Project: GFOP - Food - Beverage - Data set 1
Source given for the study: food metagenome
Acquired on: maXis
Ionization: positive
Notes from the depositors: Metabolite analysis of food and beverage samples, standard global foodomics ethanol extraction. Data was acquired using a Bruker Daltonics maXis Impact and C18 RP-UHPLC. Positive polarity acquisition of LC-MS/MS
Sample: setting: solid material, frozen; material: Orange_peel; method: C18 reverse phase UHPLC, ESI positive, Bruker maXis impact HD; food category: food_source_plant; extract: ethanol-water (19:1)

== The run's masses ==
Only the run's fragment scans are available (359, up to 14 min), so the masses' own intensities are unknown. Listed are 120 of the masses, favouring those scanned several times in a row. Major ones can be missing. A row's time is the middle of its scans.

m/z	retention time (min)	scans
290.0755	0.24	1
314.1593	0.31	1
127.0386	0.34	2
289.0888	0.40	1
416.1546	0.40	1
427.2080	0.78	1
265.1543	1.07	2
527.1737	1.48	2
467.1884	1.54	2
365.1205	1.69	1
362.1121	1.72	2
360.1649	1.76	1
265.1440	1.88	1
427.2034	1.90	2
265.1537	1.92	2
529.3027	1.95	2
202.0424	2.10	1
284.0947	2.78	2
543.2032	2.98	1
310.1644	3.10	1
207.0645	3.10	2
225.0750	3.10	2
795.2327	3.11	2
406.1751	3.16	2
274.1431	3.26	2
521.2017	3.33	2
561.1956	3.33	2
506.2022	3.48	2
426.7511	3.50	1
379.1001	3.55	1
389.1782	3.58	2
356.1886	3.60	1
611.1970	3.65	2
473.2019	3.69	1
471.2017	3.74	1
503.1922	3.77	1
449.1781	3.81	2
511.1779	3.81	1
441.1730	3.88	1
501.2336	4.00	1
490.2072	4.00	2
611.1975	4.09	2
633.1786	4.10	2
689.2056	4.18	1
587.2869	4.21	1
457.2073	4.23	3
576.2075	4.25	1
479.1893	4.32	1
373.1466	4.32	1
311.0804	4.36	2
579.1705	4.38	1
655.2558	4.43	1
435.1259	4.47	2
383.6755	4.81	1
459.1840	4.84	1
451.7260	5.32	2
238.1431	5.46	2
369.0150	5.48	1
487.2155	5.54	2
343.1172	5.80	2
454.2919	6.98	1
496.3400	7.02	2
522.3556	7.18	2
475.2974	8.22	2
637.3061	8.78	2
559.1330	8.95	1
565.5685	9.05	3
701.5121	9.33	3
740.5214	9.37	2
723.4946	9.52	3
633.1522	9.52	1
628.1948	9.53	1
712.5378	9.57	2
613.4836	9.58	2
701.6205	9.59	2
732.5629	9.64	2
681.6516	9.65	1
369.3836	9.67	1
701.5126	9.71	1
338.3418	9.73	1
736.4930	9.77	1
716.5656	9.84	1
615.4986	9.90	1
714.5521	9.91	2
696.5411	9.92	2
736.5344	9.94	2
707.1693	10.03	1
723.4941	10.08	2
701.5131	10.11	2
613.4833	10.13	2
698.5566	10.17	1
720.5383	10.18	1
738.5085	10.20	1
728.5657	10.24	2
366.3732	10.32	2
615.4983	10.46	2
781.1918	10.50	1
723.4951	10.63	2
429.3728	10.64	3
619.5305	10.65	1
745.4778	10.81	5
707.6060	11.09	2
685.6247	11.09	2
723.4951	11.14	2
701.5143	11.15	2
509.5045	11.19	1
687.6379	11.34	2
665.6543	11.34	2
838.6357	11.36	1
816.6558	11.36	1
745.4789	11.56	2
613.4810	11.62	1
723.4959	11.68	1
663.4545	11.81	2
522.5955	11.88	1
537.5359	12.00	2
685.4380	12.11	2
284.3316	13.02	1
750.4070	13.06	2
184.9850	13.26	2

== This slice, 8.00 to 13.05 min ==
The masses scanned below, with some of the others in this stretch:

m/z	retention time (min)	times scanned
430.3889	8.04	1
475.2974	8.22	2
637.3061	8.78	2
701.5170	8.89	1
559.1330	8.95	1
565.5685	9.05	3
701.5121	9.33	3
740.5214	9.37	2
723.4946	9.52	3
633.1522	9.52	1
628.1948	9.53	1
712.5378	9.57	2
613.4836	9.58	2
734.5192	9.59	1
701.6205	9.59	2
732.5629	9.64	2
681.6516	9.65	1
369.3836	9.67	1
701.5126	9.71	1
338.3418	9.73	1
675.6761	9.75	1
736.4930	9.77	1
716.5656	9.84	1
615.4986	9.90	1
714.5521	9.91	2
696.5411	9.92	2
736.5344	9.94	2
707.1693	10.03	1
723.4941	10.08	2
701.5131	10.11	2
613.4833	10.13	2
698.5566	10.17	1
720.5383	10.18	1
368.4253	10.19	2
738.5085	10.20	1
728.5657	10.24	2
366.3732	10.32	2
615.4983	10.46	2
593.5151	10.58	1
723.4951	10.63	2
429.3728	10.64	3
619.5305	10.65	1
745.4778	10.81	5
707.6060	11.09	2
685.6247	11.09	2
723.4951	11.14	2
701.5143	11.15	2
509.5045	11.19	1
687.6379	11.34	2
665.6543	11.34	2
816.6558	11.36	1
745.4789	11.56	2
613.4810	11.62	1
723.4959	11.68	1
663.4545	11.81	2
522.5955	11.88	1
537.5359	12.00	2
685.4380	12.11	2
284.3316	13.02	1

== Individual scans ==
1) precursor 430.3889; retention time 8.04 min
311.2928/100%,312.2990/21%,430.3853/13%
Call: Ion formula probably C25H52NO4+.
Ranked candidates:
- bis(2-hydroxyethyl)-methyl-(2-octadecanoyloxyethyl)azanium, CCCCCCCCCCCCCCCCCC(=O)OCC[N+](C)(CCO)CCO as [M]+: 0.23
- 2-(2-prop-2-enoxyethoxy)ethyl octadecanoate, C=CCOCCOCCOC(=O)CCCCCCCCCCCCCCCCC as [M+NH4]+: 0.07
- other: 0.70

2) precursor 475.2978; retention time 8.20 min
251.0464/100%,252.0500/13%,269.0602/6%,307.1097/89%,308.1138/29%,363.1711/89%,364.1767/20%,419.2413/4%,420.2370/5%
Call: Fragment formulas: 363.1711 C20H28O4P+, 251.0464 C12H12O4P+. Likely formula C28H43O4P ([M+H]+, ion C28H44O4P+). Likely class: Organic phosphoric acids and derivatives.

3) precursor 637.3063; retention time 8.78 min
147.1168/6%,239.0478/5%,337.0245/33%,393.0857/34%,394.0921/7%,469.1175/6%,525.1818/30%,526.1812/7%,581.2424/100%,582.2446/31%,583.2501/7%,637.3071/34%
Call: Precursor loses C4H8 to 581.2424. Ion formula probably C33H51O8P2+.
Ranked candidates for C33H50O8P2 [M+H]+:
- CC(C)(C)c1ccc(OP2(=O)OCC3(CO2)COP(=O)(Oc2ccc(C(C)(C)C)cc2C(C)(C)C)OC3)c(C(C)(C)C)c1: 0.47
- other: 0.53

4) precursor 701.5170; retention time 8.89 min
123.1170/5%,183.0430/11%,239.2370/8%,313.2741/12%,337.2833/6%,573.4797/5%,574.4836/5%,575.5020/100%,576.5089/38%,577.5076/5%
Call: Fragment formulas: 575.5020 C37H67O4+, 313.2741 C19H37O3+. [M+H]+ of C39H73O8P; a weak lead is 1-palmitoyl-2-linoleoyl-glycero-3-phosphoethanol, CCCCCC=CCC=CCCCCCCCC(=O)OC(COC(=O)CCCCCCCCCCCCCCC)COP(=O)(O)OCC or something close to it. Likely class: Glycerophospholipids.

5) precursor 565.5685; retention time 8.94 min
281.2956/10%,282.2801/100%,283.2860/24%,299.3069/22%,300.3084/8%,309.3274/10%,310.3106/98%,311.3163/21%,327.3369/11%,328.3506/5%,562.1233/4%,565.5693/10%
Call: [M+H]+ of C36H72N2O2; a weak lead is N-[2-(hexadecanoylamino)ethyl]octadecanamide, CCCCCCCCCCCCCCCCCC(=O)NCCNC(=O)CCCCCCCCCCCCCCC or something close to it. Likely class: Fatty Acyls.
Ranked candidates for C36H72N2O2 [M+H]+:
- N-[2-(hexadecanoylamino)ethyl]octadecanamide, CCCCCCCCCCCCCCCCCC(=O)NCCNC(=O)CCCCCCCCCCCCCCC: 0.43
- other: 0.57

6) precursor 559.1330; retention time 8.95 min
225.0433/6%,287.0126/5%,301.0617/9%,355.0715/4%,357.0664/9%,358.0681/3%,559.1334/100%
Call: Likely siloxane background ion. A better scan would help confirm this.

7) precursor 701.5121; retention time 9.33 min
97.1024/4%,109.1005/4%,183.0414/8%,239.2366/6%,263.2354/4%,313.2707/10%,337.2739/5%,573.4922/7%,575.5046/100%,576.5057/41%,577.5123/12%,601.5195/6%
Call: [M+H]+ of C39H73O8P; a weak lead is 1-palmitoyl-2-linoleoyl-glycero-3-phosphoethanol, CCCCCC=CCC=CCCCCCCCC(=O)OC(COC(=O)CCCCCCCCCCCCCCC)COP(=O)(O)OCC or something close to it. Likely class: Glycerophospholipids.

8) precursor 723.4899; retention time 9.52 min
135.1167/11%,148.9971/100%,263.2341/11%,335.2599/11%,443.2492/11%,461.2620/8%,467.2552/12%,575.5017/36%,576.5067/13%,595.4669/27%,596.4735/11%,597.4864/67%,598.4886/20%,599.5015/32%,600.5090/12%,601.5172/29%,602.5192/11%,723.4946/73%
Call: [M+Na]+ of C39H73O8P; a weak lead is 1-palmitoyl-2-linoleoyl-glycero-3-phosphoethanol, CCCCCC=CCC=CCCCCCCCC(=O)OC(COC(=O)CCCCCCCCCCCCCCC)COP(=O)(O)OCC or something close to it. Another ion of the same compound would help confirm this.

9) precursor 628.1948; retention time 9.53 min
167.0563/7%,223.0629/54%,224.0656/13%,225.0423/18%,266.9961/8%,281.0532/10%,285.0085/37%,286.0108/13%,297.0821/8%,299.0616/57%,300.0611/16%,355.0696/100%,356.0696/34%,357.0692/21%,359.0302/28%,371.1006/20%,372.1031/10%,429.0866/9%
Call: Likely siloxane background ion.

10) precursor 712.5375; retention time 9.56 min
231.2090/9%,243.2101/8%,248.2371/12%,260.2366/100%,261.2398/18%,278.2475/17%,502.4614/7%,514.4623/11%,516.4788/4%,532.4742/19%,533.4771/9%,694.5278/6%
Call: Precursor loses C6H12O6 to 532.4742. Fragment formulas: 532.4742 C34H62NO3+, 260.2366 C18H30N+. Tentatively the lipid HexCer 34:3;O3 (C40H73NO9, [M+H]+).

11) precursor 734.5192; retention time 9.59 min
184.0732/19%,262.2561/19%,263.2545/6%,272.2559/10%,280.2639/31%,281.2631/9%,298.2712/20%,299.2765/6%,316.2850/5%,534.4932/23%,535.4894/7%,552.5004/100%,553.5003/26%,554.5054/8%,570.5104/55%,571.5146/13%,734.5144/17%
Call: Comes out with scan 10, and together they fit one molecule, C40H73NO9, as [M+H]+ there and [M+Na]+ here. Tentatively the lipid HexCer 34:3;O3 (C40H73NO9, [M+Na]+). Another ion of the same compound would help confirm this.

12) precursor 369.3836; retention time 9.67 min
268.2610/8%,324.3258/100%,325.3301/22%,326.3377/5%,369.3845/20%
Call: Precursor loses C2H7N to 324.3258. Peaks explained: 324.3258 C21H42NO+, 268.2610 C17H34NO+. [M+H]+ of C23H48N2O; a weak lead is Stearamidopropyl dimethylamine, CCCCCCCCCCCCCCCCCC(=O)NCCCN(C)C or something close to it. Likely class: Fatty Acyls.
Ranked candidates for C23H48N2O [M+H]+:
- Stearamidopropyl dimethylamine, CCCCCCCCCCCCCCCCCC(=O)NCCCN(C)C: 0.48
- other: 0.52

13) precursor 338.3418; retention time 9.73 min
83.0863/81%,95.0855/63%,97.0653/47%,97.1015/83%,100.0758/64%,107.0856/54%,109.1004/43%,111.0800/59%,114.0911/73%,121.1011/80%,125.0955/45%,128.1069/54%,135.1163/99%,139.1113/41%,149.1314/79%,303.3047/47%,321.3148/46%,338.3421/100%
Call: Fragments: 149.1314 C11H17+, 135.1163 C10H15+, 121.1011 C9H13+, 114.0911 C6H12NO+, 97.1015 C7H13+, 83.0863 C6H11+. Composition C22H44NO+; not identified further. Likely class: Fatty Acyls.

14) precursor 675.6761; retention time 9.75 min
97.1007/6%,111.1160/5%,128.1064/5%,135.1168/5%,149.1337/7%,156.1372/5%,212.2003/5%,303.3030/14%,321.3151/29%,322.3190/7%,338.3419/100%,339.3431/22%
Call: Fragments: 338.3419 C22H44NO+, 321.3151 C22H41O+. Composition C44H87N2O2+; not identified further. Likely class: Fatty Acyls.

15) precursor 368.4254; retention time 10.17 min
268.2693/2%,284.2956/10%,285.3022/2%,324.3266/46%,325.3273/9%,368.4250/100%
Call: Ion formula probably C25H54N+.

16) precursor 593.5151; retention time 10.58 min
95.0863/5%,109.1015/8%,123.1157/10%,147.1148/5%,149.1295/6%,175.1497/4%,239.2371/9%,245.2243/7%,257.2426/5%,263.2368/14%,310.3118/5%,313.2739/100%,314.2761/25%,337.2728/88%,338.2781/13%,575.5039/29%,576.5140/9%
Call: Precursor loses H2O to 575.5039. Assigned product ions: 575.5039 C37H67O4+, 337.2728 C21H37O3+, 313.2739 C19H37O3+. Ion formula probably C37H69O5+.

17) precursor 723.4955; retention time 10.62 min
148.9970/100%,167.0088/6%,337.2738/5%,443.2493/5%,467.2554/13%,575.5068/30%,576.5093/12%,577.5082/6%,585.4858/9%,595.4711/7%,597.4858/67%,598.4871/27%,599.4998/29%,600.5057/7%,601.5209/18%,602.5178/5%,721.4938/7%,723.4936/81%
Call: [M+Na]+ of C39H73O8P; a weak lead is CCCCCC=CCC=CCCCCCCCC(=O)OCC(COP(=O)(O)OCC)OC(=O)CCCCCCCCCCCCCCC or something close to it. Likely class: Glycerophospholipids.

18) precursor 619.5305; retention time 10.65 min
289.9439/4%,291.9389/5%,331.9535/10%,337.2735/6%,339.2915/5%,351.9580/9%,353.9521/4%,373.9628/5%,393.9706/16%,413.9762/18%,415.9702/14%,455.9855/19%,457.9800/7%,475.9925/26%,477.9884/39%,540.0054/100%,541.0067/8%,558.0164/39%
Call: Ion formula probably C39H71O5+. Some main peaks are unassigned, so the spectrum may be mixed.

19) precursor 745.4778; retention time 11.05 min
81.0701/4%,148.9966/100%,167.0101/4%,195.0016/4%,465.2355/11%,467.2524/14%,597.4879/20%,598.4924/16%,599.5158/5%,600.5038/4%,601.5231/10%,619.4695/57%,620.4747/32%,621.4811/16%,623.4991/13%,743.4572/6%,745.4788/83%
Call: Assigned ions: 597.4879 C39H65O4+, 148.9966 C2H7NaO4P+. Likely formula C41H71O8P ([M+Na]+, ion C41H71NaO8P+). Likely class: Glycerophospholipids.

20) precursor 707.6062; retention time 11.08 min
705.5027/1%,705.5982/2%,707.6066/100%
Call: Ion formula probably C44H84ClN2S+. A better scan would help confirm this.

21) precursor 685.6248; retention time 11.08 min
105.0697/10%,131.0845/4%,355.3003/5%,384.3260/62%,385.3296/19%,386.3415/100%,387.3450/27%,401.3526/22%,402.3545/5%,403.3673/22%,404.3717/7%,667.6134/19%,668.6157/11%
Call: Precursor loses H2O to 667.6134. Fragments: 386.3415 C26H44NO+, 384.3260 C26H42NO+. Ion formula probably C44H81N2O3+.
Ranked candidates for C44H80N2O3 [M+H]+:
- CCCCCCCCCCCCCCCCCC(=O)NCc1cccc(CNC(=O)CCCCCCCCCCC(O)CCCCCC)c1: 0.26
- other: 0.74

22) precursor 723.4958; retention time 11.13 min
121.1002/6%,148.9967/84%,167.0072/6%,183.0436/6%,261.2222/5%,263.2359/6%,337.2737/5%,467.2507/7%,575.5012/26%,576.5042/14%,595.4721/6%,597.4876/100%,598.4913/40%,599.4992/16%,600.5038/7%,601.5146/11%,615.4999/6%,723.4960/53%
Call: Peaks explained: 615.4999 C39H67O5+, 601.5146 C37H70NaO4+, 599.4992 C37H68NaO4+, 595.4721 C32H68O7P+, 467.2507 C23H41NaO6P+, 148.9967 C2H7NaO4P+. [M+Na]+ of C39H73O8P; a weak lead is CCCCCC=CCC=CCCCCCCCC(=O)OCC(COP(=O)(O)OCC)OC(=O)CCCCCCCCCCCCCCC or something close to it. Likely class: Glycerophospholipids.

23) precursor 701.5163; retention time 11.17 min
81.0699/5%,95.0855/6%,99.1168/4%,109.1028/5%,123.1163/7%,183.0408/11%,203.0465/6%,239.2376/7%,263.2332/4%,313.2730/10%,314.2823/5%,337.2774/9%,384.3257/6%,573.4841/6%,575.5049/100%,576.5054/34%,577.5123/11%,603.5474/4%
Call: Comes out with scan 22, and together they fit one molecule, C39H73O8P, as [M+Na]+ there and [M+H]+ here. From this scan alone: Assigned product ions: 575.5049 C37H67O4+, 313.2730 C19H37O3+, 183.0408 C5H12O5P+. [M+H]+ of C39H73O8P; a weak lead is 1-palmitoyl-2-linoleoyl-glycero-3-phosphoethanol, CCCCCC=CCC=CCCCCCCCC(=O)OC(COC(=O)CCCCCCCCCCCCCCC)COP(=O)(O)OCC or something close to it. Likely class: Glycerophospholipids.

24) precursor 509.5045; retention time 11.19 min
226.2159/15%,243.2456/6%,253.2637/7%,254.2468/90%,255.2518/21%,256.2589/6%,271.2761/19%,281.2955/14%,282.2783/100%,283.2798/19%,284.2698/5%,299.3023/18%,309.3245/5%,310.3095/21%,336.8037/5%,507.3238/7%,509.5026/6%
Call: Assigned product ions: 310.3095 C20H40NO+, 282.2783 C18H36NO+, 281.2955 C18H37N2+, 254.2468 C16H32NO+, 253.2637 C16H33N2+, 226.2159 C14H28NO+. [M+H]+ of C32H64N2O2; a weak lead is N-[2-(tetradecanoylamino)ethyl]hexadecanamide, CCCCCCCCCCCCCCCC(=O)NCCNC(=O)CCCCCCCCCCCCC or something close to it. Likely class: Fatty Acyls.

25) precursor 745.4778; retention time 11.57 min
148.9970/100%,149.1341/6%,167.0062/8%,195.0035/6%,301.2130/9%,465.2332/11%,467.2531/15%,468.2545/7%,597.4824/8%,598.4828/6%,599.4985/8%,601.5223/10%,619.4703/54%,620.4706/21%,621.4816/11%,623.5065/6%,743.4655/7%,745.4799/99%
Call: Likely formula C41H71O8P ([M+Na]+, ion C41H71NaO8P+). Likely class: Glycerophospholipids.

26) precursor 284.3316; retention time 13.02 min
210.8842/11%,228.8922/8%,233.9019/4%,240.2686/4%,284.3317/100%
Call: Ion formula probably C19H42N+.

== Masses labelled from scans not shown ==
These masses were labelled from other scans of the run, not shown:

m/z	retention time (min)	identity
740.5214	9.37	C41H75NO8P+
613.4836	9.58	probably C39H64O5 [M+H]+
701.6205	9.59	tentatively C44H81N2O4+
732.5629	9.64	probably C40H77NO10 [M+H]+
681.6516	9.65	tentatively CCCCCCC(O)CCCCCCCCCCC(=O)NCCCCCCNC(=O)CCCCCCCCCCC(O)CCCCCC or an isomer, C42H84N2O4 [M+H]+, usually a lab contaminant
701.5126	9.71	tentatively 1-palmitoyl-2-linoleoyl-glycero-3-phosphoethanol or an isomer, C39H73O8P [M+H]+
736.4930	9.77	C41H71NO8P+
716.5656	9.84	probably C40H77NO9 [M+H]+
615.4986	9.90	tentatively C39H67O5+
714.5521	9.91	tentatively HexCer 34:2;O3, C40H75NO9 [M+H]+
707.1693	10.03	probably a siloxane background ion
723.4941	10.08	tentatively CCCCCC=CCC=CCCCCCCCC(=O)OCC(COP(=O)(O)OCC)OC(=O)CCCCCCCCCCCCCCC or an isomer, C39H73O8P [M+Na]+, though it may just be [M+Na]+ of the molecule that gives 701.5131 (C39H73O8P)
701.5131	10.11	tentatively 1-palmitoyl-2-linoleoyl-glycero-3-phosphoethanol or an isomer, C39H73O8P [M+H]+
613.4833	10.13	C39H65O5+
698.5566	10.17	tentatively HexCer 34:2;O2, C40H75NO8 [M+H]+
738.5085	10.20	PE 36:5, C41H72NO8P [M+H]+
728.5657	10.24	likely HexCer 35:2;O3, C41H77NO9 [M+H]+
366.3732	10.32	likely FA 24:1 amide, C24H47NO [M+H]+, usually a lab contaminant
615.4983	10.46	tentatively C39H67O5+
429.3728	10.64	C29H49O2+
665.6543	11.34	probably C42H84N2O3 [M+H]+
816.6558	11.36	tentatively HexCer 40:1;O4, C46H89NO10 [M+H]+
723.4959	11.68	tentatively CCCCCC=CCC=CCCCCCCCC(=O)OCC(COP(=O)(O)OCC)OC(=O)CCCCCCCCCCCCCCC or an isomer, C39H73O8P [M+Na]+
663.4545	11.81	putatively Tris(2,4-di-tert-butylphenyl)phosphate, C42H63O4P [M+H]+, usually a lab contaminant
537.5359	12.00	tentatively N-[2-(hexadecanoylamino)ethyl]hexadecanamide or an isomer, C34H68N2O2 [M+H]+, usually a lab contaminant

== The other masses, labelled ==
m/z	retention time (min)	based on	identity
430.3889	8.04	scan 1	tentatively C25H52NO4+
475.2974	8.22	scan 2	probably C28H43O4P [M+H]+
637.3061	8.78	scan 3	tentatively C33H51O8P2+
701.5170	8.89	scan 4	tentatively 1-palmitoyl-2-linoleoyl-glycero-3-phosphoethanol or an isomer, C39H73O8P [M+H]+
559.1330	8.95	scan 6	probably a siloxane background ion
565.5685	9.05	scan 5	tentatively N-[2-(hexadecanoylamino)ethyl]octadecanamide or an isomer, C36H72N2O2 [M+H]+, usually a lab contaminant
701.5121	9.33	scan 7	tentatively 1-palmitoyl-2-linoleoyl-glycero-3-phosphoethanol or an isomer, C39H73O8P [M+H]+
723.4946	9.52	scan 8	tentatively 1-palmitoyl-2-linoleoyl-glycero-3-phosphoethanol or an isomer, C39H73O8P [M+Na]+
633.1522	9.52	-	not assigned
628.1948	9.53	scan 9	probably a siloxane background ion
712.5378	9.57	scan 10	tentatively HexCer 34:3;O3, C40H73NO9 [M+H]+
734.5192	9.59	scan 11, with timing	probably [M+Na]+ of the molecule that gives 712.5378 (tentatively HexCer 34:3;O3)
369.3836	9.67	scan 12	tentatively Stearamidopropyl dimethylamine or an isomer, C23H48N2O [M+H]+, usually a lab contaminant
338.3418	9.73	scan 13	C22H44NO+
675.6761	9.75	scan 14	C44H87N2O2+
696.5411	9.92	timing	probably [M+H-H2O]+ of the molecule that gives 714.5521 (tentatively HexCer 34:2;O3)
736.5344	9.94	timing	probably [M+Na]+ of the molecule that gives 714.5521 (tentatively HexCer 34:2;O3)
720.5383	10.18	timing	probably [M+Na]+ of the molecule that gives 698.5566 (tentatively HexCer 34:2;O2)
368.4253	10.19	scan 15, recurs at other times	tentatively C25H54N+ (perhaps background, or a peak's tail)
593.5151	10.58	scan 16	tentatively C37H69O5+
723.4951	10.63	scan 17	tentatively CCCCCC=CCC=CCCCCCCCC(=O)OCC(COP(=O)(O)OCC)OC(=O)CCCCCCCCCCCCCCC or an isomer, C39H73O8P [M+Na]+
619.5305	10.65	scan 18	tentatively C39H71O5+ (the spectrum may be mixed)
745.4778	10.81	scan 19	probably C41H71O8P [M+Na]+
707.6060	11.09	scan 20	tentatively C44H84ClN2S+
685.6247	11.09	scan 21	tentatively C44H81N2O3+
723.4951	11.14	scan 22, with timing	tentatively CCCCCC=CCC=CCCCCCCCC(=O)OCC(COP(=O)(O)OCC)OC(=O)CCCCCCCCCCCCCCC or an isomer, C39H73O8P [M+Na]+, though it may just be [M+Na]+ of the molecule that gives 701.5143 (C39H73O8P)
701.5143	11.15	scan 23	tentatively 1-palmitoyl-2-linoleoyl-glycero-3-phosphoethanol or an isomer, C39H73O8P [M+H]+
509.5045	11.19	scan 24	tentatively N-[2-(tetradecanoylamino)ethyl]hexadecanamide or an isomer, C32H64N2O2 [M+H]+, usually a lab contaminant
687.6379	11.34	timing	probably [M+Na]+ of the molecule that gives 665.6543 (C42H84N2O3)
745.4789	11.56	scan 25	probably C41H71O8P [M+Na]+
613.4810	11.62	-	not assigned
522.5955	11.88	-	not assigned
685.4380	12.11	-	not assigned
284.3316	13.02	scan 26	tentatively C19H42N+

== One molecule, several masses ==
- At 9.57 min, 2 masses probably come from one molecule, tentatively HexCer 34:3;O3 (C40H73NO9): 712.5378 [M+H]+ and 734.5192 [M+Na]+.
- At 9.91 min, 3 masses probably come from one molecule, tentatively HexCer 34:2;O3 (C40H75NO9): 714.5521 [M+H]+, 736.5344 [M+Na]+ and 696.5411 [M+H-H2O]+.
- At 10.17 min, 2 masses probably come from one molecule, tentatively HexCer 34:2;O2 (C40H75NO8): 698.5566 [M+H]+ and 720.5383 [M+Na]+.
- At 11.34 min, 2 masses probably come from one molecule, C42H84N2O3: 665.6543 [M+H]+ and 687.6379 [M+Na]+.